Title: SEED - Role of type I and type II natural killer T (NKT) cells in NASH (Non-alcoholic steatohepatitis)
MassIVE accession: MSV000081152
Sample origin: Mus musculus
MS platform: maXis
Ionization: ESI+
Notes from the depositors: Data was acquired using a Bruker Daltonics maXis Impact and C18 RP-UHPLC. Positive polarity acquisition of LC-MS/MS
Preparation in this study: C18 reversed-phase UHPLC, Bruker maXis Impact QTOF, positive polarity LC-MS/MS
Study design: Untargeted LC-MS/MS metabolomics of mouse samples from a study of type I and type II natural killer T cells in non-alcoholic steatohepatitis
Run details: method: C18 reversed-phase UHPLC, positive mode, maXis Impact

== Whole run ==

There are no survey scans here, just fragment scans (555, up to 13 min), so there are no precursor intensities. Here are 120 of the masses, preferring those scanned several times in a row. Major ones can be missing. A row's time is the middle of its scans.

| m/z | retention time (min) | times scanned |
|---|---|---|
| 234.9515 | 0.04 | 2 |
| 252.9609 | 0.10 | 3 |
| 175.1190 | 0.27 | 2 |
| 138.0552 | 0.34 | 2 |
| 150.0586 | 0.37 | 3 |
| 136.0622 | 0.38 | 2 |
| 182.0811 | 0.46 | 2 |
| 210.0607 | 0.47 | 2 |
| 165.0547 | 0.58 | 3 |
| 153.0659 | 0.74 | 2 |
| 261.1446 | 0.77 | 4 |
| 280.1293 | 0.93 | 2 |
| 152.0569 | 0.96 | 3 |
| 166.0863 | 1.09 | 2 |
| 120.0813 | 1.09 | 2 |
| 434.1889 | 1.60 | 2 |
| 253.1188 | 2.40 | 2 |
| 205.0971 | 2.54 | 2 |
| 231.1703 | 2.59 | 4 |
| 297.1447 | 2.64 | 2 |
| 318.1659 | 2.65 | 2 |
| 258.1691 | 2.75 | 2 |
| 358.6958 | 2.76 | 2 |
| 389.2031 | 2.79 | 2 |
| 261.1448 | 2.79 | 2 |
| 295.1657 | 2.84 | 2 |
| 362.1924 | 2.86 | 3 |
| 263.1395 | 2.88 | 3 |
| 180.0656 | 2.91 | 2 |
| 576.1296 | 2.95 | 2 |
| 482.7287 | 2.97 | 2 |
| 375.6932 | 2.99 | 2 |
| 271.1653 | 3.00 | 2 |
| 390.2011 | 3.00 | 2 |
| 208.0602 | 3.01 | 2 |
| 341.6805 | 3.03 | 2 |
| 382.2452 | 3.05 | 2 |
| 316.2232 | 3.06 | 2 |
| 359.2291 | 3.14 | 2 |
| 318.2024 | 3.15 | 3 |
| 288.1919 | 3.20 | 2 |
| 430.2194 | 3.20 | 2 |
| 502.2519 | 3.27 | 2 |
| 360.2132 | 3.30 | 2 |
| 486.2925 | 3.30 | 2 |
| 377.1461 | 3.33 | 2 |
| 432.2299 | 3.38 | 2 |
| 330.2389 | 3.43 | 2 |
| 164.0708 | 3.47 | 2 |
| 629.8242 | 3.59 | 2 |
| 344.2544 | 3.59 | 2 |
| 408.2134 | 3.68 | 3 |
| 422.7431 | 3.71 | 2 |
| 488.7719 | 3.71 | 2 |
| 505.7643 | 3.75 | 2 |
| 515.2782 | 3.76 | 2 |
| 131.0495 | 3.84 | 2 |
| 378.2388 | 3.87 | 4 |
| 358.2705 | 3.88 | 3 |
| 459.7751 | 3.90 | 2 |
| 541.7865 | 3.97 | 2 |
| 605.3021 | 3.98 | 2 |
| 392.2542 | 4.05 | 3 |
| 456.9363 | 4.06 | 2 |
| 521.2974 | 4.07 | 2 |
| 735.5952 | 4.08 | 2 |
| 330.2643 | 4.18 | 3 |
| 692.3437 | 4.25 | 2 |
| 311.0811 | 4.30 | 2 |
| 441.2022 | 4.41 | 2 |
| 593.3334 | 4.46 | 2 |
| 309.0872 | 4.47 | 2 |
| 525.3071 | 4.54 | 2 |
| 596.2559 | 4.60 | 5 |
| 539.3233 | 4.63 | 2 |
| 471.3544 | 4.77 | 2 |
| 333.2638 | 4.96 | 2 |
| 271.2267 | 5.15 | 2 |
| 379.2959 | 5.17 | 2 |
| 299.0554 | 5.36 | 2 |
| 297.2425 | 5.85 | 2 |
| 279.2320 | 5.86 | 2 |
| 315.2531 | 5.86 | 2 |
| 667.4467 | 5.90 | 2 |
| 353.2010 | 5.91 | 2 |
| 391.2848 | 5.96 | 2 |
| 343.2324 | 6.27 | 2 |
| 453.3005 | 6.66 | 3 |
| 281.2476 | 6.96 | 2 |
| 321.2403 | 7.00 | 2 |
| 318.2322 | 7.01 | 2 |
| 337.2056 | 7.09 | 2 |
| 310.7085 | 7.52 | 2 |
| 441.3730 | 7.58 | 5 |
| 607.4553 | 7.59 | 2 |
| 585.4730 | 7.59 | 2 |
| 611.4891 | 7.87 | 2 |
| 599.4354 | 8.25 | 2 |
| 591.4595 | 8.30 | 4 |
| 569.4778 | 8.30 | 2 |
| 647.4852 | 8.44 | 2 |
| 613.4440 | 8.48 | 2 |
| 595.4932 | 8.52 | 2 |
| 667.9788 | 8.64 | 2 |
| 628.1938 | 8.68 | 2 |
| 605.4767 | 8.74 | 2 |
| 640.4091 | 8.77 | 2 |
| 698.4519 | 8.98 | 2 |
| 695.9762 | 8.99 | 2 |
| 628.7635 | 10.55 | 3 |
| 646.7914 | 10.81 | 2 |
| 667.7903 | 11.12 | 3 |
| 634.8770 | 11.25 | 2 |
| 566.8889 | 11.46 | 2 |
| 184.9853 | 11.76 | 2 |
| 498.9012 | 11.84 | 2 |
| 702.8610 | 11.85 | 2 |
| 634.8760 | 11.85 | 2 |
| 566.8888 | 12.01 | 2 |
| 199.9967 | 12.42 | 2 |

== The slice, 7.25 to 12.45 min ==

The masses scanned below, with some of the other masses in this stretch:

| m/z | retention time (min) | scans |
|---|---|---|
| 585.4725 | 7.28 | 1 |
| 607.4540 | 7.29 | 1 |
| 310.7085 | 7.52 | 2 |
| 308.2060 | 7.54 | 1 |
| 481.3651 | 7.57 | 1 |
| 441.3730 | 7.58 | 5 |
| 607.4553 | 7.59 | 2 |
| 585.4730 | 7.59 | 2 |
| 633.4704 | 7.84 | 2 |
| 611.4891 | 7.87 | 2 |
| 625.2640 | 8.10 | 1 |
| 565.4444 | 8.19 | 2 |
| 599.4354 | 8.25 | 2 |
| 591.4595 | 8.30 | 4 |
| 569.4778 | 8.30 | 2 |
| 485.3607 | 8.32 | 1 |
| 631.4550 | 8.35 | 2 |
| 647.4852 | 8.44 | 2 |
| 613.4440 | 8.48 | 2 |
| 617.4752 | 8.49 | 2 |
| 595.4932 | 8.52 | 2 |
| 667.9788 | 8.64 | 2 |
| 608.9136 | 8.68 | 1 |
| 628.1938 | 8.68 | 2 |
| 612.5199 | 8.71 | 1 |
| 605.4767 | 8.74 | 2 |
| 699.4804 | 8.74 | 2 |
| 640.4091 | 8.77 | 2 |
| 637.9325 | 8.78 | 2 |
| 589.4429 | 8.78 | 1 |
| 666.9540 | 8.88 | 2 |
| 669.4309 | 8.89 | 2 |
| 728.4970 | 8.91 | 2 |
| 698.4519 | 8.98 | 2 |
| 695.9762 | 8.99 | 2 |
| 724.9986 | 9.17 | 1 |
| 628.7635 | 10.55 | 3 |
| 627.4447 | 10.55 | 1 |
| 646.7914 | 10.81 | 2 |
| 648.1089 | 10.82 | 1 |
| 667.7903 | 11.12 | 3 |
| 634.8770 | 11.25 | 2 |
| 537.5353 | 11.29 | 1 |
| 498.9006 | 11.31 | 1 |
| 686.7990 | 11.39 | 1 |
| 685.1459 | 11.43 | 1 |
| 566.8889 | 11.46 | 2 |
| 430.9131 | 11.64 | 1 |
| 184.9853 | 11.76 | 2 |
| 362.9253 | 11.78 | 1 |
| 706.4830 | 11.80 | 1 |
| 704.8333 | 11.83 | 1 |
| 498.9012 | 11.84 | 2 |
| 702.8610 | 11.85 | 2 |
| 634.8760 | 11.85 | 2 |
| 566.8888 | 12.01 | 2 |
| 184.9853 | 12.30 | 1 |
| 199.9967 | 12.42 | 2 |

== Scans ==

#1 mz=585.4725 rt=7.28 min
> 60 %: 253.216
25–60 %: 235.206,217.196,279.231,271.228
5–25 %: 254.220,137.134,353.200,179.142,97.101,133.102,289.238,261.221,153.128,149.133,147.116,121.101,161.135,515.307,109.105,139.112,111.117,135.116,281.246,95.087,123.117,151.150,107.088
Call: Tentative composition C34H65O7+.
Assigned peaks:
m/z 289.238 C16H33O4+
m/z 271.228 C16H31O3+
m/z 253.216 C16H29O2+
m/z 235.206 C16H27O+
m/z 217.196 C16H25+
m/z 153.128 C10H17O+
m/z 149.133 C11H17+
m/z 147.116 C11H15+
m/z 139.112 C9H15O+
m/z 137.134 C10H17+
m/z 133.102 C10H13+
m/z 123.117 C9H15+
m/z 121.101 C9H13+
m/z 111.117 C8H15+
m/z 97.101 C7H13+

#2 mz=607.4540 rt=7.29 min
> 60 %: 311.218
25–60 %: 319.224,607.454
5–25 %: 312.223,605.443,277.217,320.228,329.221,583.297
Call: Composition C34H64NaO7+; not identified further. A better scan would help confirm this.

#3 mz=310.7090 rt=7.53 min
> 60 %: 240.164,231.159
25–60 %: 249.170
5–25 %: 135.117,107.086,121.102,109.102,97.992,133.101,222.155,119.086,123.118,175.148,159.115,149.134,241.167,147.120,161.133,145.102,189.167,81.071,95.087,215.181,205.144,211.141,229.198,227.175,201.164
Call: By mass alone: 109.102 C8H13+, 107.086 C8H11+.

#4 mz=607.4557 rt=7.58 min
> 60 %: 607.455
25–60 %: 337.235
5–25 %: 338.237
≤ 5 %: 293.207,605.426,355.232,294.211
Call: Tentative composition C34H64NaO7+.
Assigned peaks:
m/z 607.455 C34H64NaO7+ (precursor)
m/z 337.235 C18H34NaO4+

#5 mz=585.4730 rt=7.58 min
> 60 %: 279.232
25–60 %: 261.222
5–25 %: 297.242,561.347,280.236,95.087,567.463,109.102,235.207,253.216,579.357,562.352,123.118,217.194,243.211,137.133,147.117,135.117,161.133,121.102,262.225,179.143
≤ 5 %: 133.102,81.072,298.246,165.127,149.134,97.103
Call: Tentative composition C34H65O7+.
Assigned peaks:
m/z 567.463 C34H63O6+ (loss of H2O)
m/z 279.232 C18H31O2+
m/z 261.222 C18H29O+
m/z 253.216 C16H29O2+
m/z 243.211 C18H27+
m/z 235.207 C16H27O+
m/z 179.143 C12H19O+
m/z 161.133 C12H17+
m/z 147.117 C11H15+
m/z 137.133 C10H17+
m/z 135.117 C10H15+
m/z 133.102 C10H13+
m/z 123.118 C9H15+
m/z 121.102 C9H13+
m/z 109.102 C8H13+
m/z 95.087 C7H11+

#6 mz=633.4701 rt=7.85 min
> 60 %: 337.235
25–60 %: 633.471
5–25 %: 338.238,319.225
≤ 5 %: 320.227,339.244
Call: Likely formula C36H66O7 ([M+Na]+, ion C36H66NaO7+). (p = 0.71).
Ranked candidates for C36H66O7 [M+Na]+:
6% CCCCCC=CCC(O)C(O)CCCCCCCC(=O)OC(CCCCCCCC(=O)O)C(O)CC=CCCCCC (in silico)
3% CCCCCC=CCC(O)C(O)CCCCCCCC(=O)OC(CC=CCCCCC)C(O)CCCCCCCC(=O)O (in silico)
3% CCCCCCC(O)CC=CCCCCCCC(O)C(=O)OC(CCCCCCC=CCC(O)CCCCCC)C(=O)O (in silico)
88% not listed
Assigned peaks:
m/z 633.471 C36H66NaO7+ (precursor)
m/z 337.235 C18H34NaO4+
m/z 319.225 C18H32NaO3+

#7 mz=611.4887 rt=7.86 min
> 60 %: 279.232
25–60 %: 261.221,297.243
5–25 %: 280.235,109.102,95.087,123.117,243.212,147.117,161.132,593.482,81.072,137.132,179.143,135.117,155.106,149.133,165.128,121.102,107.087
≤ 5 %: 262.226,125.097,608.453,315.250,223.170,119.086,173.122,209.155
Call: Comes out with scan 6, and the two masses fit one molecule, C36H66O7, as [M+Na]+ there and [M+H]+ here. That would make the ion C36H67O7+.
Assigned peaks:
m/z 593.482 C36H65O6+ (loss of H2O)
m/z 297.243 C18H33O3+
m/z 279.232 C18H31O2+
m/z 261.221 C18H29O+
m/z 243.212 C18H27+
m/z 223.170 C14H23O2+
m/z 179.143 C12H19O+
m/z 165.128 C11H17O+
m/z 161.132 C12H17+
m/z 149.133 C11H17+
m/z 147.117 C11H15+
m/z 137.132 C10H17+
m/z 135.117 C10H15+
m/z 125.097 C8H13O+
m/z 123.117 C9H15+
m/z 121.102 C9H13+
m/z 119.086 C9H11+
m/z 109.102 C8H13+
m/z 95.087 C7H11+

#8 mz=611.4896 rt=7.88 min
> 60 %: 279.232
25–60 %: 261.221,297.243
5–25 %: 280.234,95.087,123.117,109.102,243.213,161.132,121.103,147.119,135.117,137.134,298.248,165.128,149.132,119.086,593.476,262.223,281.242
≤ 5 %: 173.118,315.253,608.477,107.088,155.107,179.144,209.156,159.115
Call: Appears at about the same time as scan 6, and together they fit one molecule, C36H66O7, as [M+Na]+ there and [M+H]+ here. That would make the ion C36H67O7+.
Assigned peaks:
m/z 297.243 C18H33O3+
m/z 279.232 C18H31O2+
m/z 261.221 C18H29O+
m/z 179.144 C12H19O+
m/z 173.118 C9H17O3+
m/z 165.128 C11H17O+
m/z 161.132 C12H17+
m/z 155.107 C9H15O2+
m/z 135.117 C10H15+
m/z 123.117 C9H15+
m/z 119.086 C9H11+
m/z 109.102 C8H13+

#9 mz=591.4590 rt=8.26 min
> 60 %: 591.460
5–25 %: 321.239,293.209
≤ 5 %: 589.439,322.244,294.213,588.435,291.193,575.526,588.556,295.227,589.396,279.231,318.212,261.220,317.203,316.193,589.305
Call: Tentative composition C34H64NaO6+. A better scan would help confirm this.

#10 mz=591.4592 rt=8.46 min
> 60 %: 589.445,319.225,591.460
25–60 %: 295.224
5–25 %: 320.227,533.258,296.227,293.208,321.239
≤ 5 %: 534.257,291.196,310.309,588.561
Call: Tentative composition C34H64NaO6+. A better scan would help confirm this.

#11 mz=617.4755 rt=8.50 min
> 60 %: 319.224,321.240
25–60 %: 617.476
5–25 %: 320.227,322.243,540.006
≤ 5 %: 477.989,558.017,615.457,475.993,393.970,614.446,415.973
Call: Likely formula C36H66O6 ([M+Na]+, ion C36H66NaO6+). (p = 0.77).
Assigned peaks:
m/z 617.476 C36H66NaO6+ (precursor)
m/z 321.240 C18H34NaO3+
m/z 319.224 C18H32NaO3+

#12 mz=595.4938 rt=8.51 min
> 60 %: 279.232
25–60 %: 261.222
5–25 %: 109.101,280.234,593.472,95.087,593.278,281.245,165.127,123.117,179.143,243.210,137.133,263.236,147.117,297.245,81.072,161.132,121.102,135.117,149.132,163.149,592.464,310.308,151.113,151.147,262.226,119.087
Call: Elutes with scan 11, and together they fit one molecule, C36H66O6, as [M+Na]+ there and [M+H]+ here. So this ion is probably C36H67O6+.
Ranked candidates for C36H66O6 [M+H]+:
7% CCCCCCC(O)CC1OC1CCCCCCCC(=O)OC(CC=CCCCCCCCC(=O)O)CCCCCC
93% not listed
Assigned peaks:
m/z 279.232 C18H31O2+
m/z 261.222 C18H29O+
m/z 179.143 C12H19O+
m/z 163.149 C12H19+
m/z 161.132 C12H17+
m/z 151.113 C10H15O+
m/z 147.117 C11H15+
m/z 137.133 C10H17+
m/z 135.117 C10H15+
m/z 123.117 C9H15+
m/z 121.102 C9H13+
m/z 119.087 C9H11+
m/z 109.101 C8H13+

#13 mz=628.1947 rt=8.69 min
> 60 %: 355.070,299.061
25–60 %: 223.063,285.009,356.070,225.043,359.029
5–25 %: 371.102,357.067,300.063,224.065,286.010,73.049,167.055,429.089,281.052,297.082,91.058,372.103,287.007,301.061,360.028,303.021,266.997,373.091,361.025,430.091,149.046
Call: Reads as siloxane background ion. (p = 0.95)

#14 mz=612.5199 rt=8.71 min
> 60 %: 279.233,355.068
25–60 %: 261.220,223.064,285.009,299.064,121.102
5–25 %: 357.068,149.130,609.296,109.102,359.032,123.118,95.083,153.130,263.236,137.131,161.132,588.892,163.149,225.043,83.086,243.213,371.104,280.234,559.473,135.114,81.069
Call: Tentative composition C36H70NO6+.

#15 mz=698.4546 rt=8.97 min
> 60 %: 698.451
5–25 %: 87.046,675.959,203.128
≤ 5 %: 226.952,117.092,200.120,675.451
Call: Reads as siloxane background ion. A better scan would help confirm this. (p = 0.93)

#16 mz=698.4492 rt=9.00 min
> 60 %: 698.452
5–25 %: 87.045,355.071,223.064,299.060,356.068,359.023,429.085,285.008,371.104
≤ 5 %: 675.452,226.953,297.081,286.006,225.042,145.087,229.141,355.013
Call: Reads as siloxane background ion. (p = 0.95)

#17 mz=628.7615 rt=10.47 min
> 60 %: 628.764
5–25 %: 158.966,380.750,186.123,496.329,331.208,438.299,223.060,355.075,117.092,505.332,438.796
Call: Reads as inorganic or metal-containing ion. A better scan would help confirm this. (p = 0.78)

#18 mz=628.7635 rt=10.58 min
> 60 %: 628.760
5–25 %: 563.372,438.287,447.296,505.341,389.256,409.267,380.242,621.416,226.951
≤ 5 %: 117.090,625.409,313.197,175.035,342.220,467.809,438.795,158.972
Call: Reads as inorganic or metal-containing ion. A better scan would help confirm this. (p = 0.78)

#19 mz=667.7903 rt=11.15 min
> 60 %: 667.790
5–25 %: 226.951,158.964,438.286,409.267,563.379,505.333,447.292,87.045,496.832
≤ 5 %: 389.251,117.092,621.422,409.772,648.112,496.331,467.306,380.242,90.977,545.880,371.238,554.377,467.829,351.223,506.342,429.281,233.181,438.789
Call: Reads as inorganic or metal-containing ion. A better scan would help confirm this. (p = 0.74)

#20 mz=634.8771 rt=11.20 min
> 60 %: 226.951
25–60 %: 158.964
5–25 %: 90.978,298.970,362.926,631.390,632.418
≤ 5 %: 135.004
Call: Reads as salt cluster ion. (p = 0.80)

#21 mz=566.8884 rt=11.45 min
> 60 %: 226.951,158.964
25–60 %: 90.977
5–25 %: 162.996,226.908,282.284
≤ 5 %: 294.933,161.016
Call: Reads as salt cluster ion. (p = 0.80)

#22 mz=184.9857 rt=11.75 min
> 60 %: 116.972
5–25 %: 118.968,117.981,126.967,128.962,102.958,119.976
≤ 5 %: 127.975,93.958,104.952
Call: Reads as inorganic or metal-containing ion. (p = 0.80)

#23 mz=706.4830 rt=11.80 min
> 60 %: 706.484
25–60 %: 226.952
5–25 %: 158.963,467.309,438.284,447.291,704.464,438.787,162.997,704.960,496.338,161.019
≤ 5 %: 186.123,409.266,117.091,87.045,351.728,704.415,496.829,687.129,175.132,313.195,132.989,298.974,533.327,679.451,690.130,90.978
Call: By mass alone: 117.091 C6H13O2+, 87.045 C4H7O2+.

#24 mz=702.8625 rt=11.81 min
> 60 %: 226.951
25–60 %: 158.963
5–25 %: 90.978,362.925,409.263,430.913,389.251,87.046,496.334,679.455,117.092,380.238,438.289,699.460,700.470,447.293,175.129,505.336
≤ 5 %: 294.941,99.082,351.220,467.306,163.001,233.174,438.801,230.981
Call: Reads as salt cluster ion. (p = 0.82)

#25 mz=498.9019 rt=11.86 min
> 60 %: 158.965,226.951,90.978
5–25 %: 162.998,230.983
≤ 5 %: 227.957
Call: Reads as salt cluster ion. (p = 0.96)

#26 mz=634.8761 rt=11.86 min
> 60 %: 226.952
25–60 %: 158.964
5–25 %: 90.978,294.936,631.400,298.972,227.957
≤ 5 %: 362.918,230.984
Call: Reads as salt cluster ion. (p = 0.80)

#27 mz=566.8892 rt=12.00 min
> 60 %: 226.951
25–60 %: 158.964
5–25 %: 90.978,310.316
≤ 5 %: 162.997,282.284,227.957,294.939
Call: Reads as salt cluster ion. (p = 0.80)

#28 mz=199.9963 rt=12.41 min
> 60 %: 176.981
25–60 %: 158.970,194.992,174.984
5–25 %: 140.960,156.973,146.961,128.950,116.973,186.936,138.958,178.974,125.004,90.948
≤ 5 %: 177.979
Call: Reads as inorganic or metal-containing ion. (p = 0.80)

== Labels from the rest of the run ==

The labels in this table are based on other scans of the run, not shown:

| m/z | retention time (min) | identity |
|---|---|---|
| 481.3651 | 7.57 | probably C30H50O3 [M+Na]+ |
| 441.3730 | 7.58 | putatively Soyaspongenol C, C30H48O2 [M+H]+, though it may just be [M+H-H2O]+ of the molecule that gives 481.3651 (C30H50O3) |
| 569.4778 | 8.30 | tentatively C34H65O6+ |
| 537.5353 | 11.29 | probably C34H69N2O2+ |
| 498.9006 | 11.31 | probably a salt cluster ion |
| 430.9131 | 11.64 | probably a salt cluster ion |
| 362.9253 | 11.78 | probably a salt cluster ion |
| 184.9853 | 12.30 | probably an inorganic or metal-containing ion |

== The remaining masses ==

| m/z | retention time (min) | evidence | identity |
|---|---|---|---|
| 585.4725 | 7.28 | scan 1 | tentatively C34H65O7+ |
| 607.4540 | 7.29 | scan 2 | probably C34H64NaO7+ |
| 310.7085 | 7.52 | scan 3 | not assigned |
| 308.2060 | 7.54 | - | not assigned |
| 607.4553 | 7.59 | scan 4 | tentatively C34H64NaO7+ |
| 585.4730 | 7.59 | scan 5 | tentatively C34H65O7+ |
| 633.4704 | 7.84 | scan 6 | probably C36H66O7 [M+Na]+ |
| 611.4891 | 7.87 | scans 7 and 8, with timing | probably [M+H]+ of the molecule that gives 633.4704 (C36H66O7) |
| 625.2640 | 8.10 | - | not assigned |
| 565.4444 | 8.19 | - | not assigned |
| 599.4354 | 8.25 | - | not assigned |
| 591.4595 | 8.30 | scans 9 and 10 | tentatively C34H64NaO6+ |
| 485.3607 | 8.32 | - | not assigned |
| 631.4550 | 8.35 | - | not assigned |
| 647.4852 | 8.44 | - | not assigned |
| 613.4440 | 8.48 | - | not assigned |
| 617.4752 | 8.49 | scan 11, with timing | probably [M+Na]+ of the molecule that gives 595.4932 (C36H66O6) |
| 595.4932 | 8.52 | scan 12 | probably C36H66O6 [M+H]+ |
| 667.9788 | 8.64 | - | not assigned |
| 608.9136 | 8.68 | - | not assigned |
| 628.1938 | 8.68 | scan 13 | probably a siloxane background ion |
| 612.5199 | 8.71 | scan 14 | tentatively C36H70NO6+ |
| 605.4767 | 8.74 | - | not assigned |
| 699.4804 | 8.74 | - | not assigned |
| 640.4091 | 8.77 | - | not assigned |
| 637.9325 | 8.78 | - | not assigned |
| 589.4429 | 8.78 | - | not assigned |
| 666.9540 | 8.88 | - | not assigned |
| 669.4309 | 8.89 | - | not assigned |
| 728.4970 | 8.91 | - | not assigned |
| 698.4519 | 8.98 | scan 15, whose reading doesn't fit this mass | not assigned |
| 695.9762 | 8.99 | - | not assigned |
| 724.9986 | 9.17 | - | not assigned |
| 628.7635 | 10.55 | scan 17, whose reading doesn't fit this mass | not assigned |
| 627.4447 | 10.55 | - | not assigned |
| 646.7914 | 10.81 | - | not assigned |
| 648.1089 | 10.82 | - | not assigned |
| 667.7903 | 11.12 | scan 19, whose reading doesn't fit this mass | not assigned |
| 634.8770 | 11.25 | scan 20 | probably a salt cluster ion |
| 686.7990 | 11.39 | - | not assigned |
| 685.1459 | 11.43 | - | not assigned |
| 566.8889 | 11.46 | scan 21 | probably a salt cluster ion |
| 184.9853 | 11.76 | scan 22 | probably an inorganic or metal-containing ion |
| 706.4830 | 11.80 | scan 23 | not assigned |
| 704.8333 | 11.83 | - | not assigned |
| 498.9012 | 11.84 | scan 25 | probably a salt cluster ion |
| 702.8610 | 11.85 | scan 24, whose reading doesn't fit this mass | not assigned |
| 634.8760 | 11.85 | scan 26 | probably a salt cluster ion |
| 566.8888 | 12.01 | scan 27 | probably a salt cluster ion |
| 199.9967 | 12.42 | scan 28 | probably an inorganic or metal-containing ion |

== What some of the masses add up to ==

- At 7.84 min, 2 masses probably come from one molecule, C36H66O7: 633.4704 [M+Na]+ and 611.4891 [M+H]+.
- At 8.52 min, 2 masses probably come from one molecule, C36H66O6: 595.4932 [M+H]+ and 617.4752 [M+Na]+.